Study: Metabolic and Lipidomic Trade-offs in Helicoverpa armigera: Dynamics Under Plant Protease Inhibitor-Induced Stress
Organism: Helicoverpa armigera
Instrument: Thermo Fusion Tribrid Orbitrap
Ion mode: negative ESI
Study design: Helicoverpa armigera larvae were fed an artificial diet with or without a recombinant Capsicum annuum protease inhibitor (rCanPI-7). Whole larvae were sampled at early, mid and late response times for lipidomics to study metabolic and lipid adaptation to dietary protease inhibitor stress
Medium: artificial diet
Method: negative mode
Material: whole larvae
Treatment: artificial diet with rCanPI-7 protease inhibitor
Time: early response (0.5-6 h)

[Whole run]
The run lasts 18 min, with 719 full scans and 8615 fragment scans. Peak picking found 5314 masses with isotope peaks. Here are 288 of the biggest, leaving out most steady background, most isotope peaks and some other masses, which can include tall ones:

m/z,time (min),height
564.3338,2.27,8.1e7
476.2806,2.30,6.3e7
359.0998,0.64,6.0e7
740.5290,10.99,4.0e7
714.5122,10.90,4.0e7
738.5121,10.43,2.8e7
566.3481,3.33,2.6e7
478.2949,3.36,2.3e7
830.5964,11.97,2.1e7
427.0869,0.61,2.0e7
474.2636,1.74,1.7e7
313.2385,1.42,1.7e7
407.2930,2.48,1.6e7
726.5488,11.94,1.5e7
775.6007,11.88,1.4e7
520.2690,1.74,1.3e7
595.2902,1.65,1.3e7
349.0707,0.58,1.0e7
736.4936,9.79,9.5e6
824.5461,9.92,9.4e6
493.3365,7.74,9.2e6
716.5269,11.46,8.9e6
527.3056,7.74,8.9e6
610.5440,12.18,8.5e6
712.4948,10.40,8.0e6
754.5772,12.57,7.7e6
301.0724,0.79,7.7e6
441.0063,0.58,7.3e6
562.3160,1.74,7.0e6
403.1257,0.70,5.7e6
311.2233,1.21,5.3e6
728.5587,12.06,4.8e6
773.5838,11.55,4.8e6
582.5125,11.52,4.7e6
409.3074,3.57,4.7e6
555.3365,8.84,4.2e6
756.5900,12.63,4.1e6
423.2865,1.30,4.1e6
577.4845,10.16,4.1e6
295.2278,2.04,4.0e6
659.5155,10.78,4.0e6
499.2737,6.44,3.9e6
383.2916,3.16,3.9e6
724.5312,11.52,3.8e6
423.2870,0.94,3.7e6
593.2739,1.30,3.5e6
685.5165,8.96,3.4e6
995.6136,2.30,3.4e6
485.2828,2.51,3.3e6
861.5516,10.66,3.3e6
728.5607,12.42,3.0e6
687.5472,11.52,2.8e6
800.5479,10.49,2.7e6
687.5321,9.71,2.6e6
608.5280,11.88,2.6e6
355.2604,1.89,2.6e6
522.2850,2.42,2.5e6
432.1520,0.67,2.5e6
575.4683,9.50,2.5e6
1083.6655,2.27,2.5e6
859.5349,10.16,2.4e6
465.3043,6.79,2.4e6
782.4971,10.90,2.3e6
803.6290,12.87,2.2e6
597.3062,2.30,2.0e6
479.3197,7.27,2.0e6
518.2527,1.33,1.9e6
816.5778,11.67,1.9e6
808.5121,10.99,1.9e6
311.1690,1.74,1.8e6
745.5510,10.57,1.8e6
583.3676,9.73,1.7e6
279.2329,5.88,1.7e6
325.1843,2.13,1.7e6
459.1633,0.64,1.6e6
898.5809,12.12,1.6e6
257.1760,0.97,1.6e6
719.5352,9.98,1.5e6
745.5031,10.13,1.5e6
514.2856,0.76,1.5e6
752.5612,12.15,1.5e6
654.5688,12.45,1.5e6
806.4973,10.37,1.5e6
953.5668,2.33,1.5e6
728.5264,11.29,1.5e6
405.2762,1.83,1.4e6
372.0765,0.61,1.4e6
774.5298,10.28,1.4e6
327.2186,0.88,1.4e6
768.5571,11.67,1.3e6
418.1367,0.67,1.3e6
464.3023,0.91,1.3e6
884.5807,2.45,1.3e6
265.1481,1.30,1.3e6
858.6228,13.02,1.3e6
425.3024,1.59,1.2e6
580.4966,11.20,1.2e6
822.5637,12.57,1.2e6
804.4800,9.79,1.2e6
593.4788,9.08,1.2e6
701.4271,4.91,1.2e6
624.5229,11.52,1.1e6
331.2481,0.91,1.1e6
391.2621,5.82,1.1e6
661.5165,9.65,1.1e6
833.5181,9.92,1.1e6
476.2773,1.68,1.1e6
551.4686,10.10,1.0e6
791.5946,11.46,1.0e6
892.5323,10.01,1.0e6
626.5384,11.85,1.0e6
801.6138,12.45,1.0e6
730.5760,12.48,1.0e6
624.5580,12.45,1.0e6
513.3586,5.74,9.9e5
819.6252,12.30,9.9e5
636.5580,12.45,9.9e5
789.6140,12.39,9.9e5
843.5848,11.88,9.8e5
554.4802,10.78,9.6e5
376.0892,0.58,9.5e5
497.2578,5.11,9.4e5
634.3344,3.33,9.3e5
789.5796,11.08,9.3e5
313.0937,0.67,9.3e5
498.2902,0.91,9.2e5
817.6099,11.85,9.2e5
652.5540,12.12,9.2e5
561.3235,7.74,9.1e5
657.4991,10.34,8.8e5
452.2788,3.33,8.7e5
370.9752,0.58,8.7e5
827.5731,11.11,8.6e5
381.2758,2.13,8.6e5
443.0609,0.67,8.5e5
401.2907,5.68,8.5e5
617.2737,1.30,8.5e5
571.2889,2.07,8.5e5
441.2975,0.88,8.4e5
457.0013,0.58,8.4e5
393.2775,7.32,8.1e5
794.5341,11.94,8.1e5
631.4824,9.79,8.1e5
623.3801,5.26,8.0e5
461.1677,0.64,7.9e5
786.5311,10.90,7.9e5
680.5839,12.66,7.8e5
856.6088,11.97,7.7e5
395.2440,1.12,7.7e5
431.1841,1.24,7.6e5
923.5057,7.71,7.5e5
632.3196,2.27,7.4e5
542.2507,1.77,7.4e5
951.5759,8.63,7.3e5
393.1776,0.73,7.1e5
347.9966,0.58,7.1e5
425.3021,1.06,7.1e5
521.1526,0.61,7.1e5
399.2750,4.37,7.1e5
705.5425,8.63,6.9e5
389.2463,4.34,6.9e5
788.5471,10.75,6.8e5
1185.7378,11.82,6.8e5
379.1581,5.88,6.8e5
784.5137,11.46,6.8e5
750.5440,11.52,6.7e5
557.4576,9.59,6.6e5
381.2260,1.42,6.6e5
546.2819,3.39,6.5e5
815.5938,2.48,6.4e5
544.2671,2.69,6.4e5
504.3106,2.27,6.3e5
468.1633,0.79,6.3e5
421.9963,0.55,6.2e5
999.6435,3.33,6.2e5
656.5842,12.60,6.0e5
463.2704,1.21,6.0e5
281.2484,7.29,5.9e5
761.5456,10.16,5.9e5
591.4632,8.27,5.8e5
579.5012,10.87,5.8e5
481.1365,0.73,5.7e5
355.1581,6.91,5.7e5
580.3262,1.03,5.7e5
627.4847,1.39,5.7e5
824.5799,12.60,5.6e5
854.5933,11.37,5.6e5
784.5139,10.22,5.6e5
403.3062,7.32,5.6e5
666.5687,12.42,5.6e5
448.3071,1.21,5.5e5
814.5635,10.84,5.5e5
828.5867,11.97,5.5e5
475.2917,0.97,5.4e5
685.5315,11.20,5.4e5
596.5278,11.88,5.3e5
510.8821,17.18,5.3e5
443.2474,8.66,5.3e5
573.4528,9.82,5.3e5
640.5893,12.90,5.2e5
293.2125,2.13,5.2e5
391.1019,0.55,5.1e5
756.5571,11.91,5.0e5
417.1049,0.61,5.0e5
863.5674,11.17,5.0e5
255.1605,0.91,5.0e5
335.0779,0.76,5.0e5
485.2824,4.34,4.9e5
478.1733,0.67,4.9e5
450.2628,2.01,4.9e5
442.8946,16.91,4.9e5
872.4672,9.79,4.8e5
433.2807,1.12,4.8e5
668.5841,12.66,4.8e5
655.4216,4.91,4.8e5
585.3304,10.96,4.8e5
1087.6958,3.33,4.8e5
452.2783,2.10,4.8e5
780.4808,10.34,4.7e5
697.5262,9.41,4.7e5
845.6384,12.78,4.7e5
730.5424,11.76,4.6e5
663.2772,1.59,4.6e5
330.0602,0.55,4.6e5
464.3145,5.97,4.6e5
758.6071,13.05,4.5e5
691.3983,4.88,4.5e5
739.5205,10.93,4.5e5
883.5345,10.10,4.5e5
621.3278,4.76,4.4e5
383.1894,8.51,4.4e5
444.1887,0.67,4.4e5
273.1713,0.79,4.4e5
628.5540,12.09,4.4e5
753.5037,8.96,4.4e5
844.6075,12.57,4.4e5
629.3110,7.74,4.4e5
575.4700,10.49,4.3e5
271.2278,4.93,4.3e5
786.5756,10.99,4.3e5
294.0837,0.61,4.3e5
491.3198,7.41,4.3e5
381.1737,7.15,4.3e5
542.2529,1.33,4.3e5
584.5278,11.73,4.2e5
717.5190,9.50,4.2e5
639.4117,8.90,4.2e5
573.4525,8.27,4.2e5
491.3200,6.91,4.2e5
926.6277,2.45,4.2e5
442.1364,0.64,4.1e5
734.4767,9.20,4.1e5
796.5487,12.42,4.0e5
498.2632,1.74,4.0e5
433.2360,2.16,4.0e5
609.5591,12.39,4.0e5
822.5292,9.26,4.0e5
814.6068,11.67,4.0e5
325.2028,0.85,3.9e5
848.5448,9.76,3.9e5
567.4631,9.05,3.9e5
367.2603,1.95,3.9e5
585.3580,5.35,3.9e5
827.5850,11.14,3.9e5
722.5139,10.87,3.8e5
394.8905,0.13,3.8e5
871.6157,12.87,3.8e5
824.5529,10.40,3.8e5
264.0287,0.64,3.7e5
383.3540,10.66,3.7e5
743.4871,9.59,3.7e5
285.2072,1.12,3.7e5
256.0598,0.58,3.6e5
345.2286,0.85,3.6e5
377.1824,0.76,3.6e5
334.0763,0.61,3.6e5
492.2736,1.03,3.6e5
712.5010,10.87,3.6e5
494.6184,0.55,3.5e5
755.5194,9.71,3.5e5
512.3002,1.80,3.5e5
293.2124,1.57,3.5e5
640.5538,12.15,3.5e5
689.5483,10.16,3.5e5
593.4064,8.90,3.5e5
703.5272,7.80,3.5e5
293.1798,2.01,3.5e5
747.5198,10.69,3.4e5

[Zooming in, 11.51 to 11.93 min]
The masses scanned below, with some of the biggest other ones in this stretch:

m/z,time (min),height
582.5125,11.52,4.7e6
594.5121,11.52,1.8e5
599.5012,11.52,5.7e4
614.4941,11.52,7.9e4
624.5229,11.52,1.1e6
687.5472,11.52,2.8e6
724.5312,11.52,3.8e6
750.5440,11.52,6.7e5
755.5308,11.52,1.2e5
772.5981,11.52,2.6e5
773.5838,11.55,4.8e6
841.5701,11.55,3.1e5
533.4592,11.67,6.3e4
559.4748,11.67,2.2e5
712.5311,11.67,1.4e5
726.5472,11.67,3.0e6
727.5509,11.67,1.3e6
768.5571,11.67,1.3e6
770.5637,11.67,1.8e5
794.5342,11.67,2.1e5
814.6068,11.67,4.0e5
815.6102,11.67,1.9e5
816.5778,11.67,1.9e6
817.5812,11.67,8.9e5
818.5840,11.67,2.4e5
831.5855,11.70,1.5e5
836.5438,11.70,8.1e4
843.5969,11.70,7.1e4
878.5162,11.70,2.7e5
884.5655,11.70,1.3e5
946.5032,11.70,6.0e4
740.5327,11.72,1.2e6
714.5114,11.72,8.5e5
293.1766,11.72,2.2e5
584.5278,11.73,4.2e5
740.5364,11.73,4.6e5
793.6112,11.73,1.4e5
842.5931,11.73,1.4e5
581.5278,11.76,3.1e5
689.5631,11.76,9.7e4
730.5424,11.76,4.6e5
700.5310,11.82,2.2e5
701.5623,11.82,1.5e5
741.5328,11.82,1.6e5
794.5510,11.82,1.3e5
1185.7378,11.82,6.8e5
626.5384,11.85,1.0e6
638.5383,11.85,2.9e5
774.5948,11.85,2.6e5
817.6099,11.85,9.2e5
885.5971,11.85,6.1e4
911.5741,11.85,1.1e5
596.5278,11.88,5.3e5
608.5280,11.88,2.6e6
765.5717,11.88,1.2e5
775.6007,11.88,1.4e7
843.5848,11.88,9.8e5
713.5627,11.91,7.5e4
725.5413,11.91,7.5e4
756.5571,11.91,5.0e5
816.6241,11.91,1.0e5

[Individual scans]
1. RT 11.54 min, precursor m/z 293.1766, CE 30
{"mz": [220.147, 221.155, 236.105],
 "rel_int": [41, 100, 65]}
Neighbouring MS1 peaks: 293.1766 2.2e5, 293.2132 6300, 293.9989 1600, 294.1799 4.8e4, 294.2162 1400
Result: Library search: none. Candidate ion formulas, none certain: C17H25O4- 0.84.

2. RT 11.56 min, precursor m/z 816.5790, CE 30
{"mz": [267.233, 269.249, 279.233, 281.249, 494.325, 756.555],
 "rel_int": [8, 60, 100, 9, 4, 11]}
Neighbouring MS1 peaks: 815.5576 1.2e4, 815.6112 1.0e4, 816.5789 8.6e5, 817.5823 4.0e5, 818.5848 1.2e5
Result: Fragments are those of a phosphatidylcholine. Mass fits PC 17:0_18:2, C43H82NO8P, as [M+HCOO]-.
Annotated peaks:
756.555: C42H79NO8P- loss of C2H4O2
494.325: C24H49NO7P-
281.249: C18H33O2-
279.233: C18H31O2-
269.249: C17H33O2-
267.233: C17H31O2-

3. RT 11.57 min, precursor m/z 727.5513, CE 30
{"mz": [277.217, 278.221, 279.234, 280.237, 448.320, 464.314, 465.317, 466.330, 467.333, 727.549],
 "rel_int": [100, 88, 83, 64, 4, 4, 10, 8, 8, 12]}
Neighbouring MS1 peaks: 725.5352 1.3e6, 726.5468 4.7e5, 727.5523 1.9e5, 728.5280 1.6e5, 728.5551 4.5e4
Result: A weak lead: PE O-36:3, C41H78NO7P, [M-H]-. What was isolated is the M+1 isotope of that ion.

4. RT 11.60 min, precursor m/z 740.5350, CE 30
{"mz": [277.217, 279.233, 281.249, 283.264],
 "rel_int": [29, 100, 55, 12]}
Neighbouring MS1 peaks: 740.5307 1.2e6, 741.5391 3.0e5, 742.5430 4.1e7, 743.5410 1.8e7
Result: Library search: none. Candidate ion formulas, none certain: C41H74NO10- 0.27.

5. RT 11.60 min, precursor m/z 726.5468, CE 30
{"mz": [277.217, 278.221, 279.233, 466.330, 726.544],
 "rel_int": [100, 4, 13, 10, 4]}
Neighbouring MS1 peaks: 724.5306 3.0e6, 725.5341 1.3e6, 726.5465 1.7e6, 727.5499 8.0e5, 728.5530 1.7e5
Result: Likely the lipid PE O-36:3 (C41H78NO7P, [M-H]-).
Annotated peaks:
726.544: C41H77NO7P- (precursor)
466.330: C23H49NO6P-
279.233: C18H31O2-
277.217: C18H29O2-

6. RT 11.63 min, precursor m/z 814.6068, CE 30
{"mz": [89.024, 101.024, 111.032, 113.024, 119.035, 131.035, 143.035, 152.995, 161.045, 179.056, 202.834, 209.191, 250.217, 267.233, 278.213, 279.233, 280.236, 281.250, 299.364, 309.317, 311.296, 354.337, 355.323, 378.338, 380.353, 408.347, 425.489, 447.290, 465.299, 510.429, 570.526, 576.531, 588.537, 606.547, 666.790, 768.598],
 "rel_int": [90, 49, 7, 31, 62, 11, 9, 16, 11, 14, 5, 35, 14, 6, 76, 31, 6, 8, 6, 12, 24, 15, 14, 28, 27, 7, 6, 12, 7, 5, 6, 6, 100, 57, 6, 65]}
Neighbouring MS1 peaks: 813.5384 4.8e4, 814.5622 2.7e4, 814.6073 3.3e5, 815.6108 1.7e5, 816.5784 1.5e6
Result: C45H84NO11-; most likely C44H83NO9 as [M+HCOO]-. No structure assigned.
Annotated peaks:
768.598: C44H82NO9- loss of CH2O2
606.547: C38H72NO4-
588.537: C38H70NO3-
570.526: C38H68NO2-
447.290: C30H39O3-
408.347: C25H46NO3-
380.353: C24H46NO2-
378.338: C24H44NO2-
355.323: C22H43O3-
354.337: C22H44NO2-
311.296: C20H39O2-
309.317: C21H41O-
281.250: C18H33O2-
279.233: C18H31O2-
278.213: C17H28NO2-
267.233: C17H31O2-
250.217: C16H28NO-
209.191: C14H25O-
179.056: C6H11O6-
161.045: C6H9O5-
143.035: C6H7O4-
131.035: C5H7O4-
119.035: C4H7O4-
113.024: C5H5O3-
101.024: C4H5O3-
89.024: C3H5O3-

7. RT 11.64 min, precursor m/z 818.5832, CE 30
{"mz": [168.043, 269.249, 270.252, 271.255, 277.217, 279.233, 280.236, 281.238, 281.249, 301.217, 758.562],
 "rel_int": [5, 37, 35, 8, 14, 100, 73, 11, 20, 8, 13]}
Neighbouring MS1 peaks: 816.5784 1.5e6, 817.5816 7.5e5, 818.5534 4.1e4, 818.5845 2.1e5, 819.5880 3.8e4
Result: Tentative composition C44H83NO10P-.

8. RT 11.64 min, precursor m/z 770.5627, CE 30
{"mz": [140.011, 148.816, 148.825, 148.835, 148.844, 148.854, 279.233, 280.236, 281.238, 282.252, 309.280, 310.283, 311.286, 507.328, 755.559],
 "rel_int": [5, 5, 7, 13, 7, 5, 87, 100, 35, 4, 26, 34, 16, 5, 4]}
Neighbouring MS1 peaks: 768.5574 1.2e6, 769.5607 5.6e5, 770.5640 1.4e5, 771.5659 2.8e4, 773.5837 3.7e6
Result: Tentative composition C43H79NO8P-. What was isolated is the M+2 isotope of that ion.

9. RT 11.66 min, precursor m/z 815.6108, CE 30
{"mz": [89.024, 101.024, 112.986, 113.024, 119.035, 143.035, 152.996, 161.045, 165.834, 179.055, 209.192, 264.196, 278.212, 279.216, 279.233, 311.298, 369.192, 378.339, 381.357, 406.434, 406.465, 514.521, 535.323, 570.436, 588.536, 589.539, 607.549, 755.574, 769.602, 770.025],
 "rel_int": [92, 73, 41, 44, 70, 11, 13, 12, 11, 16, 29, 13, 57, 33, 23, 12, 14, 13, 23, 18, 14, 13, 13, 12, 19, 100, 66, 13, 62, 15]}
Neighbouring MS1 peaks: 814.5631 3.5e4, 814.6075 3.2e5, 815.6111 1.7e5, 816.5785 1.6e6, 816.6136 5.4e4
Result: Tentative composition C45H84NO11-. What was isolated is the M+1 isotope of that ion.

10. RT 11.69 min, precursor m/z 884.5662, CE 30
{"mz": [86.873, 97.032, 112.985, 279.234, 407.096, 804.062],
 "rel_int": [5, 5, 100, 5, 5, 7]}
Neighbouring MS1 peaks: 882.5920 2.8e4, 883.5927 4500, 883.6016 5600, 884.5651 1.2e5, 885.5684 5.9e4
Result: Appears at about the same time as scan 2, and together they fit one molecule, C43H82NO8P, as [M+HCOO]- there and [M+HCOO+HCOONa]- here. From this scan alone: Tentative composition C47H83NO12P-. Much of the strong signal is not assigned to this ion.

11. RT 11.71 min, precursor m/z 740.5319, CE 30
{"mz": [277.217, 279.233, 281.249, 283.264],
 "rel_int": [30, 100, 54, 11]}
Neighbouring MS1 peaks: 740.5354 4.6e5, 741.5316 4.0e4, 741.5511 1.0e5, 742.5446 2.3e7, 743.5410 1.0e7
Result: The ion is C39H73F3NO8-. Another ion of the same compound would help confirm this.
Annotated peaks:
283.264: C18H35O2-
281.249: C18H33O2-

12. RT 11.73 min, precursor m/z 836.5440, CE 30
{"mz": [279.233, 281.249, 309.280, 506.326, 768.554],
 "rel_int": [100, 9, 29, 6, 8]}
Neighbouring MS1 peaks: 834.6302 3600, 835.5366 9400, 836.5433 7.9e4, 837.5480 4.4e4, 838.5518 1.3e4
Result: A weak lead: PE 38:3, C43H80NO8P, [M-H+HCOONa]-. Another ion of the same compound would help confirm this.
Annotated peaks:
506.326: C25H49NO7P-
309.280: C20H37O2-
281.249: C18H33O2-
279.233: C18H31O2-

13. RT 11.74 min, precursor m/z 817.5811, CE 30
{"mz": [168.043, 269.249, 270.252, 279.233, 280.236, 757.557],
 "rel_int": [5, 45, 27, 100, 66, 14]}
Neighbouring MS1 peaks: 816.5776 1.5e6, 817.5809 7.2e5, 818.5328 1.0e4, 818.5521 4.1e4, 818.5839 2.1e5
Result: Tentative composition C44H83NO10P-.

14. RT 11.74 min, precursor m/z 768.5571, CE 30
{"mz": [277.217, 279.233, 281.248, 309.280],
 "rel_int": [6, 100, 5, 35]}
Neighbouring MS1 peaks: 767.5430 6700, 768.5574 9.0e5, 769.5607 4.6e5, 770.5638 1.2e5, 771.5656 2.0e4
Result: Appears at about the same time as scan 12, and the two masses fit one molecule, C43H80NO8P, as [M-H+HCOONa]- there and [M-H]- here. [M-H]- of PE 18:2_20:1, C43H80NO8P (rule-based lipid annotation).
Annotated peaks:
309.280: C20H37O2-
281.248: C18H33O2-
279.233: C18H31O2-
277.217: C18H29O2-

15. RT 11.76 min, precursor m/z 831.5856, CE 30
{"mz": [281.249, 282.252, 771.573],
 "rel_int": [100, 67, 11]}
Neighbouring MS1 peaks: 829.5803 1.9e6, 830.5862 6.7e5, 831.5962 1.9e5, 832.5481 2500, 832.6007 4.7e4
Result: Tentative composition C42H85N2NaO10P-. Another ion of the same compound would help confirm this.
Annotated peaks:
281.249: C18H33O2-

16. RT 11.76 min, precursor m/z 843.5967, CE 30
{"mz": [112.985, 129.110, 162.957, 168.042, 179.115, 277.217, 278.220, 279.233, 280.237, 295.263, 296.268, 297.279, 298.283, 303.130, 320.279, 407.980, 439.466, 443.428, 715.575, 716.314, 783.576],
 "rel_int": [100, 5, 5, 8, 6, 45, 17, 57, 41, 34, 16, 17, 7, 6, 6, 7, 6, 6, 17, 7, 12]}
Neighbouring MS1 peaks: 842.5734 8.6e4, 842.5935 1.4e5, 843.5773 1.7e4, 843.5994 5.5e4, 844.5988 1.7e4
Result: The ion is C46H85NO10P-. Likely class: Glycerophospholipids. What was isolated is the M+1 isotope of that ion.

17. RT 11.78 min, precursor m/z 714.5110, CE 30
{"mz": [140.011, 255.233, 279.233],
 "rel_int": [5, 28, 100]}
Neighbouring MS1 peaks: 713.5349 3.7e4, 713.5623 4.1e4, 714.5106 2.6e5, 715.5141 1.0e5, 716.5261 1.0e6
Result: PE 16:0_18:2, C39H74NO8P, [M-H]-; phosphatidylethanolamine by its class-specific fragments.
Annotated peaks:
279.233: C18H31O2-
255.233: C16H31O2-
140.011: C2H7NO4P-

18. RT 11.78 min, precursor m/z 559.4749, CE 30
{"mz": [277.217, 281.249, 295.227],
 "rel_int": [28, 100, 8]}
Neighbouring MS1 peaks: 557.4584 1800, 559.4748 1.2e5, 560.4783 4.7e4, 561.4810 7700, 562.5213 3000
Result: The ion is C36H63O4-. Likely class: Fatty Acyls.
Annotated peaks:
295.227: C18H31O3-
281.249: C18H33O2-
277.217: C18H29O2-

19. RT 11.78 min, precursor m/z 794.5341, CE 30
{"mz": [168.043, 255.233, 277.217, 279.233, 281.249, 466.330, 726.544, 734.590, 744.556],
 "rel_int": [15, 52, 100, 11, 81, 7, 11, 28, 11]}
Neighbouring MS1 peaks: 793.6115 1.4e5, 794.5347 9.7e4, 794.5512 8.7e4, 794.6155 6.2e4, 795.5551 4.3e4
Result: Elutes with scan 5, and together they fit one molecule, C41H78NO7P, as [M-H]- there and [M-H+HCOONa]- here. So this ion is probably C42H78NNaO9P-.
Annotated peaks:
281.249: C18H33O2-
279.233: C18H31O2-
277.217: C18H29O2-
255.233: C16H31O2-

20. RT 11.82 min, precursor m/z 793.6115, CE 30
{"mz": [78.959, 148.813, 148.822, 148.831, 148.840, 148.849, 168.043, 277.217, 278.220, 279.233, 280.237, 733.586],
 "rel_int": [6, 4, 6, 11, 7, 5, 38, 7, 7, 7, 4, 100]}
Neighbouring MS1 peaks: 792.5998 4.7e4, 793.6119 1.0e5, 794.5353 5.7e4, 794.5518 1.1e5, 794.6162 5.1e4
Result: Likely the lipid SM 36:0;O3 (C41H85N2O7P, [M+HCOO]-).
Annotated peaks:
733.586: C40H82N2O7P- loss of C2H4O2
279.233: C18H31O2-
277.217: C18H29O2-
168.043: C4H11NO4P-
78.959: O3P-

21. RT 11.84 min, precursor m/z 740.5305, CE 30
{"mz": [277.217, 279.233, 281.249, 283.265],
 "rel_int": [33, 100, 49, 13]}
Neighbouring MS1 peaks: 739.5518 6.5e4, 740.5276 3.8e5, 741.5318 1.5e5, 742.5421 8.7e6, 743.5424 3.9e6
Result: C41H75NO8P-; most likely C41H76NO8P as [M-H]-. No structure assigned.
Annotated peaks:
283.265: C18H35O2-
281.249: C18H33O2-
279.233: C18H31O2-
277.217: C18H29O2-

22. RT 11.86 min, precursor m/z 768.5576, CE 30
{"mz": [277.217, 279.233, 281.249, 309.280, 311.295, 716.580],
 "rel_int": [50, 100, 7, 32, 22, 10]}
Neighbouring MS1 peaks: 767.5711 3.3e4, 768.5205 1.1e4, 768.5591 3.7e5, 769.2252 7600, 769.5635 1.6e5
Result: Appears at about the same time as scan 12, and together they fit one molecule, C43H80NO8P, as [M-H+HCOONa]- there and [M-H]- here. Lipid: PE 38:3 (C43H80NO8P, [M-H]-).
Annotated peaks:
311.295: C20H39O2-
309.280: C20H37O2-
281.249: C18H33O2-
279.233: C18H31O2-
277.217: C18H29O2-

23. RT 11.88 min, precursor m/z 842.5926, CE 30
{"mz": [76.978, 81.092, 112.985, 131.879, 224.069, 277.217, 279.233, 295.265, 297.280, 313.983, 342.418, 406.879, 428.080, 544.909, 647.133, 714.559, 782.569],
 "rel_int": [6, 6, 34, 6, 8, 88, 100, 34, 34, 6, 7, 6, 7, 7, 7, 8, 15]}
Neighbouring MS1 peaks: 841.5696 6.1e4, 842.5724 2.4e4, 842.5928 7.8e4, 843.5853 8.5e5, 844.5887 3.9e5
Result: [M+HCOO]- of PC 37:3, C45H84NO8P (rule-based lipid annotation).
Annotated peaks:
782.569: C44H81NO8P- loss of C2H4O2
714.559: C44H77NO4P-
297.280: C19H37O2-
295.265: C19H35O2-
279.233: C18H31O2-
277.217: C18H29O2-
224.069: C7H15NO5P-

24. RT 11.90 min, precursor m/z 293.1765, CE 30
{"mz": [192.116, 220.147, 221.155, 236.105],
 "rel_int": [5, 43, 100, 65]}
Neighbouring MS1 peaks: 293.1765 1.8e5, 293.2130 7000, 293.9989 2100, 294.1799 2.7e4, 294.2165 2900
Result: C17H25O4-; most likely C17H26O4 as [M-H]-. No structure assigned.
Structure candidates for C17H26O4 [M-H]-, most likely first:
CC(C)(C)C1=CC(O)(CCC(=O)O)C=C(C(C)(C)C)C1=O, p=0.36
CCOC(=O)C1=CC(O)(C(C)(C)C)C(=O)C(C(C)(C)C)=C1, p=0.04
(3,5-ditert-butyl-4-hydroxyphenyl) 3-hydroxypropanoate, CC(C)(C)c1cc(OC(=O)CCO)cc(C(C)(C)C)c1O, p=0.04
none of these, p=0.56
Annotated peaks:
236.105: C13H16O4-•
221.155: C14H21O2- loss of C3H4O2
220.147: C14H20O2-•

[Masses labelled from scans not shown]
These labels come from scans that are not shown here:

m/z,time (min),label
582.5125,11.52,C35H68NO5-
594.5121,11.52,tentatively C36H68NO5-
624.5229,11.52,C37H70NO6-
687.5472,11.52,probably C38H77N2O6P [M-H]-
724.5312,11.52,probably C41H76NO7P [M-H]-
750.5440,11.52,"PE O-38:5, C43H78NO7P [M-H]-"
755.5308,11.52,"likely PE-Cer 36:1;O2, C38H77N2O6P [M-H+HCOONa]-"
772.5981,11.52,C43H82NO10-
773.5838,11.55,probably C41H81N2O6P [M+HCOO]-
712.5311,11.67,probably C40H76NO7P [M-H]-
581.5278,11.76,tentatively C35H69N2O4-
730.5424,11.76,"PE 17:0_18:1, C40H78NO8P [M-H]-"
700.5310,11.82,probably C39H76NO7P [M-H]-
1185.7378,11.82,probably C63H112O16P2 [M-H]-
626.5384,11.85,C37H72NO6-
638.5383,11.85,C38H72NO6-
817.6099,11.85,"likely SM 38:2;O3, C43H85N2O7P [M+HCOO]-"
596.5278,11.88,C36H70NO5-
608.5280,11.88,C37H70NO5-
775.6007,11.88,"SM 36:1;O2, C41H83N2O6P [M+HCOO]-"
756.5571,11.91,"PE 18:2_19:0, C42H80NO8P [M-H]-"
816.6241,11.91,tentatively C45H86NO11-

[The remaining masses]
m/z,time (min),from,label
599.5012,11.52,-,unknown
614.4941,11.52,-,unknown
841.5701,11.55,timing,probably [M+HCOO+HCOONa]- of the molecule that gives 773.5838 (C41H81N2O6P)
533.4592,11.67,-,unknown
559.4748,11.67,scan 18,C36H63O4-
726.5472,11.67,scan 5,"likely PE O-36:3, C41H78NO7P [M-H]-"
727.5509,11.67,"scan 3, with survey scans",probably an isotope peak of 726.5472
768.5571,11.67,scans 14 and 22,"PE 18:2_20:1, C43H80NO8P [M-H]-"
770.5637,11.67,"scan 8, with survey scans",probably an isotope peak of 768.5571
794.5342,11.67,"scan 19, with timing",probably [M-H+HCOONa]- of the molecule that gives 726.5472 (likely PE O-36:3)
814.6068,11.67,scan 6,probably C44H83NO9 [M+HCOO]-
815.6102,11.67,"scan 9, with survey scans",probably an isotope peak of 814.6068
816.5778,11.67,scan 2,"PC 17:0_18:2, C43H82NO8P [M+HCOO]-"
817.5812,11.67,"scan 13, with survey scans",probably an isotope peak of 816.5778
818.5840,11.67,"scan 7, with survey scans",probably an isotope peak of 816.5778
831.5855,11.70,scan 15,tentatively C42H85N2NaO10P-
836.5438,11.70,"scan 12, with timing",probably [M-H+HCOONa]- of the molecule that gives 768.5571 (PE 18:2_20:1)
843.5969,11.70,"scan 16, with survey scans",probably an isotope peak of 842.5931
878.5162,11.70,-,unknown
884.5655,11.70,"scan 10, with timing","tentatively C47H83NO12P- (the spectrum may be mixed), though it may just be [M+HCOO+HCOONa]- of the molecule that gives 816.5778 (PC 17:0_18:2)"
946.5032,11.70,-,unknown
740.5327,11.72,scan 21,probably C41H76NO8P [M-H]-
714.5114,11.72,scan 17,"PE 16:0_18:2, C39H74NO8P [M-H]-"
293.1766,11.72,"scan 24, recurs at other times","probably C17H26O4 [M-H]- (perhaps background, or a peak's tail)"
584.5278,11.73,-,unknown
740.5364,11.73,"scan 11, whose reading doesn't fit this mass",unknown
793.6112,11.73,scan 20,"likely SM 36:0;O3, C41H85N2O7P [M+HCOO]-"
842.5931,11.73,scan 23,"PC 37:3, C45H84NO8P [M+HCOO]-"
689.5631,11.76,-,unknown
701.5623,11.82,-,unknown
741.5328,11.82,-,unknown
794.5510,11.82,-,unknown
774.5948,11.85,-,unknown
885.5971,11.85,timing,probably [M+HCOO+HCOONa]- of the molecule that gives 817.6099 (likely SM 38:2;O3)
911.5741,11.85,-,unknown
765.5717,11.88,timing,probably [M+Cl]- of the molecule that gives 775.6007 (SM 36:1;O2)
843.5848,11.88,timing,probably [M+HCOO+HCOONa]- of the molecule that gives 775.6007 (SM 36:1;O2)
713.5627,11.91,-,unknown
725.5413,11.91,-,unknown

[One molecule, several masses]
- At 11.55 min, 2 masses probably come from one molecule, C41H81N2O6P: 773.5838 [M+HCOO]- and 841.5701 [M+HCOO+HCOONa]-.
- At 11.67 min, 2 masses probably come from one molecule, likely PE O-36:3 (C41H78NO7P): 726.5472 [M-H]- and 794.5342 [M-H+HCOONa]-.
- At 11.67 min, 2 masses probably come from one molecule, PE 18:2_20:1 (C43H80NO8P): 768.5571 [M-H]- and 836.5438 [M-H+HCOONa]-.
- At 11.85 min, 2 masses probably come from one molecule, likely SM 38:2;O3 (C43H85N2O7P): 817.6099 [M+HCOO]- and 885.5971 [M+HCOO+HCOONa]-.
- At 11.88 min, 3 masses probably come from one molecule, SM 36:1;O2 (C41H83N2O6P): 775.6007 [M+HCOO]-, 765.5717 [M+Cl]- and 843.5848 [M+HCOO+HCOONa]-.